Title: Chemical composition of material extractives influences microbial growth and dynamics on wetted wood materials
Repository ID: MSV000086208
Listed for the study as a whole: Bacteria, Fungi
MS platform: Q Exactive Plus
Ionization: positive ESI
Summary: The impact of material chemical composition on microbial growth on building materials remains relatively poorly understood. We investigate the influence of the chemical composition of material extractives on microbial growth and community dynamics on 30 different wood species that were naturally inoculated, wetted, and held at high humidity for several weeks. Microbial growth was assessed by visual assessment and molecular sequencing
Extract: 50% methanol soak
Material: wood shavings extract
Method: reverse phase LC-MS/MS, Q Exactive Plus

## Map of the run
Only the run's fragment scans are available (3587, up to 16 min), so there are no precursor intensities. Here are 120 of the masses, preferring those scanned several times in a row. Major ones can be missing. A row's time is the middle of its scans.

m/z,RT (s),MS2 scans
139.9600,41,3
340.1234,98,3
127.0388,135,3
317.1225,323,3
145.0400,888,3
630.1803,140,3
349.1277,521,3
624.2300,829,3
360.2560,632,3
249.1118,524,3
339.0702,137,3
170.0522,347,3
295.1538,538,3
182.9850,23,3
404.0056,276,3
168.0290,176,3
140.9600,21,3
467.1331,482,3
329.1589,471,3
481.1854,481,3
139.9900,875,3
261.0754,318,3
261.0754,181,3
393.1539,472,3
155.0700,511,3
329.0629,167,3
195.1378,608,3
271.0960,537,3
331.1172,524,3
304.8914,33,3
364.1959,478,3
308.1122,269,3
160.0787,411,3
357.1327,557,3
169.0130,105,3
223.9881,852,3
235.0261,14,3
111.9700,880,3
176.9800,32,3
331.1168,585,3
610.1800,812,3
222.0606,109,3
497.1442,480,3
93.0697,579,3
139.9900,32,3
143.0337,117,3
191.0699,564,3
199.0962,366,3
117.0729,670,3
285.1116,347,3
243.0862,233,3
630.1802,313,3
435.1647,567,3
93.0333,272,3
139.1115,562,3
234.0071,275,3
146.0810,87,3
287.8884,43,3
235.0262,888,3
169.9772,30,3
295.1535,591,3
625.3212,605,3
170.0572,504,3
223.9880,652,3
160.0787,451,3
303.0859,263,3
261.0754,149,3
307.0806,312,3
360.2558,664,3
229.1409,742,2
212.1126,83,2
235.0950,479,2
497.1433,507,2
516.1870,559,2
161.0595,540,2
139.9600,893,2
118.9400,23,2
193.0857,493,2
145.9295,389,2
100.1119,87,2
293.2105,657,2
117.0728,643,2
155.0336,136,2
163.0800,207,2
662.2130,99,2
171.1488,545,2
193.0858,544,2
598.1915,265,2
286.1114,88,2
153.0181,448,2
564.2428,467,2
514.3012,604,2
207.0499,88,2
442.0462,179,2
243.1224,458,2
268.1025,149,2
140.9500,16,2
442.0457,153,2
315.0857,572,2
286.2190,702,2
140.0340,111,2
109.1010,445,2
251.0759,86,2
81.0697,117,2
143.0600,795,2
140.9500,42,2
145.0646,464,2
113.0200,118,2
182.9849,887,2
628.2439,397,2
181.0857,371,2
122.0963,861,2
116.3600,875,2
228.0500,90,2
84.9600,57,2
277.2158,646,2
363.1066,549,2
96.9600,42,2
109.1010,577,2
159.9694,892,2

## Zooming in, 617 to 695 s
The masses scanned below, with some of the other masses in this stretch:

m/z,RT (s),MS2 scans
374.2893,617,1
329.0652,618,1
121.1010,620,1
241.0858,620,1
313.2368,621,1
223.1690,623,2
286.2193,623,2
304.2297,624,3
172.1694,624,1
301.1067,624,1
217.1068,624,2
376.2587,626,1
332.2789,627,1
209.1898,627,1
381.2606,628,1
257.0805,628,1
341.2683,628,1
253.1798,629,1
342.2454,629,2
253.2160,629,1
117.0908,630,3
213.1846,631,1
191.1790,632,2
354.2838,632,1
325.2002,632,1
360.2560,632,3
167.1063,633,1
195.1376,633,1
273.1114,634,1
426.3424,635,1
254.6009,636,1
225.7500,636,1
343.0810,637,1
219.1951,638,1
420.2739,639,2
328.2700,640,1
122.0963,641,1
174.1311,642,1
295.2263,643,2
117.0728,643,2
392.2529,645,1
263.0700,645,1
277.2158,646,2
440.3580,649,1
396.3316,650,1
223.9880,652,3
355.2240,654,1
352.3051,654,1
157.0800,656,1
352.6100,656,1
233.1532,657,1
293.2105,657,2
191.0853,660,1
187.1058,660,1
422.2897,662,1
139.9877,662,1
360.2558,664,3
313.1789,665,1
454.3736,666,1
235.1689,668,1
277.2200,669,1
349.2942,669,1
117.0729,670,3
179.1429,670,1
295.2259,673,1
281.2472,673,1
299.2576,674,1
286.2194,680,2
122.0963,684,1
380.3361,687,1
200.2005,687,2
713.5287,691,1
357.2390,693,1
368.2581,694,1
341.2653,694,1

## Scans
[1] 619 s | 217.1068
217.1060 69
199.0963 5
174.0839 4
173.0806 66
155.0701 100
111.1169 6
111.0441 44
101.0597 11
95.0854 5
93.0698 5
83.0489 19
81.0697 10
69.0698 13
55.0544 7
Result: The ion is C10H17O5+. Confidence 0.93.
Annotated peaks: m/z 55.0544 C4H7+; m/z 69.0698 C5H9+; m/z 81.0697 C6H9+; m/z 83.0489 C5H7O+; m/z 93.0698 C7H9+; m/z 95.0854 C7H11+; m/z 101.0597 C5H9O2+; m/z 111.0441 C6H7O2+; m/z 111.1169 C8H15+; m/z 155.0701 C8H11O3+ (loss of C2H6O2); m/z 173.0806 C8H13O4+ (loss of C2H4O); m/z 199.0963 C10H15O4+ (loss of H2O); m/z 217.1060 C10H17O5+ (precursor)

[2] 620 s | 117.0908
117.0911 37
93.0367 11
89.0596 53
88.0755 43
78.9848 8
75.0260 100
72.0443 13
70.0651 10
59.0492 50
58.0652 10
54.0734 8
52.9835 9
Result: Tentative composition C6H13O2+.

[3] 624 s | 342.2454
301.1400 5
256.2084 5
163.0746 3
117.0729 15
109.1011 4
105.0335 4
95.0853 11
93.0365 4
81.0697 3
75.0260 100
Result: Formula candidates: C19H36NO2S+ 0.87. If right, neutral C19H35NO2S, [M+H]+. Under C19H36NO2S+: peaks explained: 256.2084 C15H30NS+, 117.0729 C6H13S+, 105.0335 C7H5O+, 95.0853 C7H11+, 93.0365 C3H9OS+, 75.0260 C3H7S+.

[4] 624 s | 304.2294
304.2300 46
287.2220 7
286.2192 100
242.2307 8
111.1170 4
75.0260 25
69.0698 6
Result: Precursor loses H2O to 286.2192. Low-mass fragments fit 69.0698 C5H9+. Formula candidates: C16H34NO2S+ 0.24.

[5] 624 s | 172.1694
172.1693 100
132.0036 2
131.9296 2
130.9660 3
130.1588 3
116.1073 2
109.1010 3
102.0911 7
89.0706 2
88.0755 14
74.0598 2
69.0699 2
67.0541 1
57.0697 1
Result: Ion C10H22NO+, likely [M+H]+ of C10H21NO; structure open. Confidence 0.92.
Ranked candidates for C10H21NO [M+H]+: Decanamide, CCCCCCCCCC(N)=O: 44%; something else: 56%
Annotated peaks: m/z 57.0697 C4H9+; m/z 67.0541 C5H7+; m/z 69.0699 C5H9+; m/z 74.0598 C3H8NO+ (loss of C7H14); m/z 88.0755 C4H10NO+ (loss of C6H12); m/z 102.0911 C5H12NO+ (loss of C5H10); m/z 109.1010 C8H13+; m/z 116.1073 C6H14NO+ (loss of C4H8); m/z 130.1588 C8H20N+ (loss of C2H2O); m/z 172.1693 C10H22NO+ (precursor)

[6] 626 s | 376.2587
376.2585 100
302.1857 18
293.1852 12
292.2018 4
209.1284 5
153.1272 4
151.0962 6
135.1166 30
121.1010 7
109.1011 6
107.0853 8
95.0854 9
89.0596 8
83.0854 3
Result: The ion is C21H34N3O3+. Confidence 0.99.
Annotated peaks: m/z 83.0854 C6H11+; m/z 95.0854 C7H11+; m/z 107.0853 C8H11+; m/z 109.1011 C8H13+; m/z 121.1010 C9H13+; m/z 135.1166 C10H15+; m/z 153.1272 C10H17O+; m/z 209.1284 C11H17N2O2+; m/z 292.2018 C16H26N3O2+ (loss of C5H8O); m/z 293.1852 C16H25N2O3+ (loss of C5H9N); m/z 302.1857 C17H24N3O2+ (loss of C4H10O); m/z 376.2585 C21H34N3O3+ (precursor)

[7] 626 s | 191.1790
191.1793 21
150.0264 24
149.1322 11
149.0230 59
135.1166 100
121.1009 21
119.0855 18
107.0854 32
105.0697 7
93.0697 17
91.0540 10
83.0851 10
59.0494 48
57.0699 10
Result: The ion is C14H23+. May be an in-source fragment. Confidence 0.94.
Annotated peaks: m/z 57.0699 C4H9+; m/z 83.0851 C6H11+; m/z 91.0540 C7H7+; m/z 93.0697 C7H9+ (loss of C7H14); m/z 105.0697 C8H9+ (loss of C6H14); m/z 107.0854 C8H11+ (loss of C6H12); m/z 119.0855 C9H11+ (loss of C5H12); m/z 121.1009 C9H13+ (loss of C5H10); m/z 135.1166 C10H15+ (loss of C4H8); m/z 149.1322 C11H17+ (loss of C3H6); m/z 191.1793 C14H23+ (precursor)

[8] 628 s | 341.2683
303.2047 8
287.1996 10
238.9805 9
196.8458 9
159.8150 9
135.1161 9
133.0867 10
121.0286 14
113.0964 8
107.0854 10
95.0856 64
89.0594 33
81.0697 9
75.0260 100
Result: Tentative composition C20H37O4+. Confidence 0.73.
Annotated peaks: m/z 81.0697 C6H9+; m/z 95.0856 C7H11+; m/z 107.0854 C8H11+; m/z 113.0964 C7H13O+; m/z 121.0286 C7H5O2+; m/z 135.1161 C10H15+

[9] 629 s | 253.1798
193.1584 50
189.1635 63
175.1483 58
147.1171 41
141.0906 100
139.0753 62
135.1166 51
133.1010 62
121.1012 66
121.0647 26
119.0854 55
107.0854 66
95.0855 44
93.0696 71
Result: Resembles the [M+H-H2O]+ spectrum of 5-hydroxyculmorin (CC1(C)C(O)CCC2(C)C3C(O)CC2(C)C(O)C31, m/z 237.1849); the precursor differs by +O. 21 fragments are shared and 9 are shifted. Ion formula C15H25O3+. The formula is firmer than the structure.
Annotated peaks: m/z 93.0696 C7H9+; m/z 95.0855 C7H11+; m/z 107.0854 C8H11+; m/z 119.0854 C9H11+; m/z 121.0647 C8H9O+; m/z 121.1012 C9H13+; m/z 133.1010 C10H13+; m/z 135.1166 C10H15+; m/z 139.0753 C8H11O2+; m/z 141.0906 C8H13O2+; m/z 147.1171 C11H15+; m/z 175.1483 C13H19+ (loss of C2H6O3); m/z 193.1584 C13H21O+ (loss of C2H4O2)

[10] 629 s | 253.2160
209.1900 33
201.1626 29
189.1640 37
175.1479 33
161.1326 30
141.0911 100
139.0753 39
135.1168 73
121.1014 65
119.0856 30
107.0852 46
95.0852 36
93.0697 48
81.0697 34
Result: The ion is C16H29O2+. Confidence 0.96.
Annotated peaks: m/z 81.0697 C6H9+; m/z 93.0697 C7H9+; m/z 95.0852 C7H11+; m/z 107.0852 C8H11+; m/z 119.0856 C9H11+; m/z 121.1014 C9H13+; m/z 135.1168 C10H15+; m/z 139.0753 C8H11O2+; m/z 141.0911 C8H13O2+; m/z 175.1479 C13H19+; m/z 189.1640 C14H21+; m/z 201.1626 C15H21+; m/z 209.1900 C14H25O+ (loss of C2H4O)

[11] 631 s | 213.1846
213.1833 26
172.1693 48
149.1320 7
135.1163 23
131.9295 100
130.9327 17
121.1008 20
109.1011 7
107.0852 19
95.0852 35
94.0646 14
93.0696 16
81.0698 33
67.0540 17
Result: Ion C13H25O2+, likely [M+H]+ of C13H24O2; structure open.

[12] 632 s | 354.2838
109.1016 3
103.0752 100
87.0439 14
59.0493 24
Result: Ion C17H40NO6+, likely [M+NH4]+ of C17H36O6; structure open. Confidence 0.93.
Ranked candidates for C17H36O6 [M+NH4]+: CCCCOCCOCCOCOCCOCCOCCCC: 42%; something else: 58%
Annotated peaks: m/z 59.0493 C3H7O+; m/z 87.0439 C4H7O2+; m/z 103.0752 C5H11O2+

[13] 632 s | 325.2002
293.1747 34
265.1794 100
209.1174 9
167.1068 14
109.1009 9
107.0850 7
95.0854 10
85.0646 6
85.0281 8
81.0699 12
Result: The ion is C18H29O5+. Confidence 1.00.
Annotated peaks: m/z 81.0699 C6H9+; m/z 85.0281 C4H5O2+; m/z 85.0646 C5H9O+; m/z 95.0854 C7H11+; m/z 107.0850 C8H11+; m/z 109.1009 C8H13+; m/z 167.1068 C10H15O2+; m/z 209.1174 C12H17O3+; m/z 265.1794 C16H25O3+ (loss of C2H4O2); m/z 293.1747 C17H25O4+ (loss of CH4O)

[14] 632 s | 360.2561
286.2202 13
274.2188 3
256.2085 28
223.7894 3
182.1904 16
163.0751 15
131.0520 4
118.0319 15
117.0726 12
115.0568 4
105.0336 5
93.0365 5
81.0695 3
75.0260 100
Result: Ion C19H38NO3S+; neutral C19H37NO3S, RDBE 2; structure open.
Annotated peaks: m/z 75.0260 C3H7S+; m/z 93.0365 C3H9OS+; m/z 105.0336 C7H5O+; m/z 117.0726 C6H13S+; m/z 118.0319 C4H8NOS+; m/z 131.0520 C6H11OS+; m/z 163.0751 C10H11O2+; m/z 182.1904 C12H24N+; m/z 256.2085 C15H30NS+; m/z 286.2202 C16H32NOS+ (loss of C3H6O2)

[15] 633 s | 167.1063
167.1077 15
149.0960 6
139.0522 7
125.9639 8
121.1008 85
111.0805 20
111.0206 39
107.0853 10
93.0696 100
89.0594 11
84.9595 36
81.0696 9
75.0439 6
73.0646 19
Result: Ion C10H15O2+, likely [M+H]+ of C10H14O2; structure open. Confidence 0.84.
Annotated peaks: m/z 73.0646 C4H9O+ (loss of C6H6O); m/z 75.0439 C3H7O2+ (loss of C7H8); m/z 81.0696 C6H9+ (loss of C4H6O2); m/z 93.0696 C7H9+ (loss of C3H6O2); m/z 107.0853 C8H11+ (loss of C2H4O2); m/z 111.0805 C7H11O+ (loss of C3H4O); m/z 121.1008 C9H13+ (loss of CH2O2); m/z 149.0960 C10H13O+ (loss of H2O); m/z 167.1077 C10H15O2+ (precursor)

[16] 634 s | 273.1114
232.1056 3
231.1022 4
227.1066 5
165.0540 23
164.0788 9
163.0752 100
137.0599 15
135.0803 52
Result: [M+H]+, C16H16O4, COc1ccc(C(C)C(=O)c2ccc(O)cc2O)cc1, Angolensin (r) [level 2].
Annotated peaks: m/z 135.0803 C9H11O+; m/z 137.0599 C8H9O2+; m/z 163.0752 C10H11O2+; m/z 165.0540 C9H9O3+; m/z 227.1066 C15H15O2+ (loss of CH2O2)

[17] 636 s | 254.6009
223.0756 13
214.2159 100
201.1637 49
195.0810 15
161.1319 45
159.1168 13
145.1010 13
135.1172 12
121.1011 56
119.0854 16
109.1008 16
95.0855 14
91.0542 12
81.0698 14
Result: Unknown.

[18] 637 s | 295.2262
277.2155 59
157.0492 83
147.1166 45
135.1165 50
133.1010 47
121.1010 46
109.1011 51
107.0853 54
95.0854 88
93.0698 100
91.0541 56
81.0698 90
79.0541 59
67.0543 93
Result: The ion is C18H31O3+. Confidence 1.00.
Annotated peaks: m/z 67.0543 C5H7+; m/z 79.0541 C6H7+; m/z 81.0698 C6H9+; m/z 91.0541 C7H7+; m/z 93.0698 C7H9+; m/z 95.0854 C7H11+; m/z 107.0853 C8H11+; m/z 109.1011 C8H13+; m/z 121.1010 C9H13+; m/z 133.1010 C10H13+; m/z 135.1165 C10H15+; m/z 147.1166 C11H15+; m/z 277.2155 C18H29O2+ (loss of H2O)

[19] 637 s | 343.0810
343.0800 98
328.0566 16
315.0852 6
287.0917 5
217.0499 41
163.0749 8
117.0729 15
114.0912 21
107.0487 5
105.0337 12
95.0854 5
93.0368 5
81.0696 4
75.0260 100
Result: Low-mass fragments fit 114.0912 C6H12NO+, 95.0854 C7H11+.

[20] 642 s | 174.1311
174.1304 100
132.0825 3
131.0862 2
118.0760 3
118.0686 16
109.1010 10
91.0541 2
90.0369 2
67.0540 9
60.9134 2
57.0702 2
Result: The ion is C9H20NS+. Confidence 0.97.
Annotated peaks: m/z 57.0702 C4H9+; m/z 67.0540 C5H7+; m/z 90.0369 C3H8NS+ (loss of C6H12); m/z 109.1010 C8H13+; m/z 118.0686 C5H12NS+ (loss of C4H8); m/z 174.1304 C9H20NS+ (precursor)

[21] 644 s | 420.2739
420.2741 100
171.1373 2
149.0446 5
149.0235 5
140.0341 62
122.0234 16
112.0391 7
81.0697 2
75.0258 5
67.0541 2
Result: Tentative composition C24H38NO5+. Confidence 0.61.
Annotated peaks: m/z 112.0391 C5H6NO2+; m/z 122.0234 C6H4NO2+; m/z 140.0341 C6H6NO3+; m/z 149.0235 C8H5O3+; m/z 149.0446 C5H9O5+; m/z 420.2741 C24H38NO5+ (precursor)

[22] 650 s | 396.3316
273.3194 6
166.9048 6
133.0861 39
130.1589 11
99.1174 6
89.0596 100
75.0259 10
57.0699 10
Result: Ion C20H46NO6+, likely [M+NH4]+ of C20H42O6; structure open. Confidence 0.93.
Ranked candidates for C20H42O6 [M+NH4]+: 2-[2-[2-[2-(2-decoxyethoxy)ethoxy]ethoxy]ethoxy]ethanol, CCCCCCCCCCOCCOCCOCCOCCOCCO: 49%; CCCCCCC(C)CCOCCOCCOCCOCCOCCO: 4%; CCCCC(C)CCCCOCCOCCOCCOCCOCCO: 3%; something else: 44%
Annotated peaks: m/z 57.0699 C4H9+; m/z 89.0596 C4H9O2+; m/z 99.1174 C7H15+; m/z 133.0861 C6H13O3+

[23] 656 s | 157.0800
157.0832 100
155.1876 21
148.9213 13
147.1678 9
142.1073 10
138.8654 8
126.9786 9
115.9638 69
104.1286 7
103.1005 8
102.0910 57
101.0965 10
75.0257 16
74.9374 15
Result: No confident match or formula.

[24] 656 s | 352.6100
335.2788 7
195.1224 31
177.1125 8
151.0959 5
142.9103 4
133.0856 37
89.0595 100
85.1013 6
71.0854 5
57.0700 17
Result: Low-mass fragments fit 133.0856 C6H13O3+, 89.0595 C4H9O2+, 85.1013 C6H13+, 57.0700 C4H9+. Possible markers: 133.0856 (polyethylene glycol unit), 89.0595 (polyethylene glycol unit).

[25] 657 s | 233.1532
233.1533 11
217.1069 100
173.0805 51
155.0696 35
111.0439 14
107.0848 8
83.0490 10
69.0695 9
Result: The ion is C15H21O2+. A better scan would help confirm this. Much of the strong signal is not assigned to this ion.

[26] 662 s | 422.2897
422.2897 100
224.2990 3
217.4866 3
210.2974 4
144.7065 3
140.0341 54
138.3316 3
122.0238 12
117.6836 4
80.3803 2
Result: The ion is C24H40NO5+. Confidence 1.00.
Ranked candidates for C24H39NO5 [M+H]+: 18-(4-nitrophenoxy)octadecanoic acid, O=C(O)CCCCCCCCCCCCCCCCCOc1ccc([N+](=O)[O-])cc1: 13%; something else: 87%
Annotated peaks: m/z 122.0238 C6H4NO2+; m/z 140.0341 C6H6NO3+; m/z 422.2897 C24H40NO5+ (precursor)

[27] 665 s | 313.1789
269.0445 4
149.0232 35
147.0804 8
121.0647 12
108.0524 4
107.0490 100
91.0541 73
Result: Tentative composition C20H25O3+. Confidence 0.85.
Annotated peaks: m/z 91.0541 C7H7+; m/z 107.0490 C7H7O+; m/z 121.0647 C8H9O+; m/z 147.0804 C10H11O+; m/z 149.0232 C8H5O3+

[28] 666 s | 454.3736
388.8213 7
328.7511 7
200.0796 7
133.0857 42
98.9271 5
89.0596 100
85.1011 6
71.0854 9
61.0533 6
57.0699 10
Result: [M+NH4]+ of C23H48O7; a weak lead is CCCCCCCCCCCOCCOCCOCCOCCOCCOCCO or something close to it. Confidence 0.63.
Annotated peaks: m/z 57.0699 C4H9+; m/z 71.0854 C5H11+; m/z 85.1011 C6H13+; m/z 89.0596 C4H9O2+; m/z 133.0857 C6H13O3+

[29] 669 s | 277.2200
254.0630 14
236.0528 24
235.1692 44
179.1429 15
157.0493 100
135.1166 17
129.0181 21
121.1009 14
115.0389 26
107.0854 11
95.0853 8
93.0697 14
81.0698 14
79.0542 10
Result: Unknown.

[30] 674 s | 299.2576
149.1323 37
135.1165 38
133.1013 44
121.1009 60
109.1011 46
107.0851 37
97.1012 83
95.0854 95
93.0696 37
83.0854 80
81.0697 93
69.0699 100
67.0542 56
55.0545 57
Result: The ion is C18H35O3+. Confidence 1.00.
Annotated peaks: m/z 55.0545 C4H7+; m/z 67.0542 C5H7+; m/z 69.0699 C5H9+; m/z 81.0697 C6H9+; m/z 83.0854 C6H11+; m/z 93.0696 C7H9+; m/z 95.0854 C7H11+; m/z 97.1012 C7H13+; m/z 107.0851 C8H11+; m/z 109.1011 C8H13+; m/z 121.1009 C9H13+; m/z 133.1013 C10H13+; m/z 135.1165 C10H15+; m/z 149.1323 C11H17+

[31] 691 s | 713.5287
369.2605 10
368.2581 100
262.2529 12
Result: Formula candidates: C39H73N2O9+ 0.16.

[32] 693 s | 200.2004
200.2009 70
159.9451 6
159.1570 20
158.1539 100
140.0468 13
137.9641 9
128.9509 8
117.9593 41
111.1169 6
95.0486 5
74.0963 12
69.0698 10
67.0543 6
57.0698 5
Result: Ion C12H26NO+, likely [M+H]+ of C12H25NO; structure open. Confidence 0.94. Likely class: Fatty Acyls.
Annotated peaks: m/z 57.0698 C4H9+; m/z 67.0543 C5H7+; m/z 69.0698 C5H9+; m/z 74.0963 C4H12N+; m/z 111.1169 C8H15+ (loss of C4H11NO); m/z 158.1539 C9H20NO+ (loss of C3H6); m/z 200.2009 C12H26NO+ (precursor)

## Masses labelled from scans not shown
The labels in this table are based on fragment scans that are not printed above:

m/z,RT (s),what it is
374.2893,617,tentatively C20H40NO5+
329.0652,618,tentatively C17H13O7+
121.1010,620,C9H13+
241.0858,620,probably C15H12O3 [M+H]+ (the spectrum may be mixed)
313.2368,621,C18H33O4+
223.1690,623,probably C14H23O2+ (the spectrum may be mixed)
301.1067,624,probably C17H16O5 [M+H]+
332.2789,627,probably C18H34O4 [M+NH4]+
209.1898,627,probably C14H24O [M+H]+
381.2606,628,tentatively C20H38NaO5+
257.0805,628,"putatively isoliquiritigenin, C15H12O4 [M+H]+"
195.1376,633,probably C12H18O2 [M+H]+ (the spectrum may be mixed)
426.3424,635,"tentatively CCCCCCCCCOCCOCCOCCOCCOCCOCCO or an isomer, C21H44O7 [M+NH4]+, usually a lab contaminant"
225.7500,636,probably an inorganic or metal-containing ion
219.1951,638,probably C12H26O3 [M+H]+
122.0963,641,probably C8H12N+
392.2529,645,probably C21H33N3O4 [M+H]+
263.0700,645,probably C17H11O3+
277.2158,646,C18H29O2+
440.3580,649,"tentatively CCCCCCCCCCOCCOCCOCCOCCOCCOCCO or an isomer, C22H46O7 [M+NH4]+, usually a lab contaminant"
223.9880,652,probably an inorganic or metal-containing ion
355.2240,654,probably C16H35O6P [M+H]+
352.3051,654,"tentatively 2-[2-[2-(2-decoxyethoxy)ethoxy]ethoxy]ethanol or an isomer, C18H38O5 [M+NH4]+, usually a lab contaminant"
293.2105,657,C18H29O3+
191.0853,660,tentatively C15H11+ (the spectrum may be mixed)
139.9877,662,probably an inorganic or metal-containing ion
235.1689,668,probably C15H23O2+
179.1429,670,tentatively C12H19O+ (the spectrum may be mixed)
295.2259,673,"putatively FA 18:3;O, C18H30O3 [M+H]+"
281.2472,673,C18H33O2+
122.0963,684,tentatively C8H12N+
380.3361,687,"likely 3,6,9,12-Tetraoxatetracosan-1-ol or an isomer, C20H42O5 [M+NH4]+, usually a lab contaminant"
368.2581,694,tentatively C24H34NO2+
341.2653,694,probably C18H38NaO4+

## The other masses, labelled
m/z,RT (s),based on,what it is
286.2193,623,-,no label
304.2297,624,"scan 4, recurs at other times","no label (perhaps background, or a peak's tail)"
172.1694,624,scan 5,probably C10H21NO [M+H]+
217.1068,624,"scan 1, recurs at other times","C10H17O5+ (perhaps background, or a peak's tail)"
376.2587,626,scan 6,C21H34N3O3+
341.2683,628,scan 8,tentatively C20H37O4+
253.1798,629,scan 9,C15H25O3+
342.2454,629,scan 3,no label
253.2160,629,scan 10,C16H29O2+
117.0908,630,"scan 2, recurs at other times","tentatively C6H13O2+ (perhaps background, or a peak's tail)"
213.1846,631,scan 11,probably C13H24O2 [M+H]+
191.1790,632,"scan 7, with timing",probably [M+H-H2O]+ of the molecule that gives 209.1898 (C14H24O)
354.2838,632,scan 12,probably C17H36O6 [M+NH4]+
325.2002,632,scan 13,C18H29O5+
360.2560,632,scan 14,C19H38NO3S+
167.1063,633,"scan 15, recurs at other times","probably C10H14O2 [M+H]+ (perhaps background, or a peak's tail)"
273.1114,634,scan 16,"putatively Angolensin (r), C16H16O4 [M+H]+"
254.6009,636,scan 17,no label
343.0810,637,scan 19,no label
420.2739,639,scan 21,tentatively C24H38NO5+
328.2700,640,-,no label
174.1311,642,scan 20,C9H20NS+
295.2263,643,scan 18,C18H31O3+
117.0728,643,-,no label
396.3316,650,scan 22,probably C20H42O6 [M+NH4]+
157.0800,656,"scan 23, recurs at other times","no label (perhaps background, or a peak's tail)"
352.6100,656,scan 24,no label
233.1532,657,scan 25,probably C15H21O2+ (the spectrum may be mixed)
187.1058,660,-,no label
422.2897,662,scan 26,C24H40NO5+
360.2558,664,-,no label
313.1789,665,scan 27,tentatively C20H25O3+
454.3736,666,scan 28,"tentatively CCCCCCCCCCCOCCOCCOCCOCCOCCOCCO or an isomer, C23H48O7 [M+NH4]+, usually a lab contaminant"
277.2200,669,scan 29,no label
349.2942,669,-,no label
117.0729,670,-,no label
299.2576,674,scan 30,C18H35O3+
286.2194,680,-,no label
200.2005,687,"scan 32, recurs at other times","probably C12H25NO [M+H]+ (perhaps background, or a peak's tail)"
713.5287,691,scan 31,no label
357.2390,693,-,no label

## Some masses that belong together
- At 627 s, 2 masses probably come from one molecule, C14H24O: 209.1898 [M+H]+ and 191.1790 [M+H-H2O]+.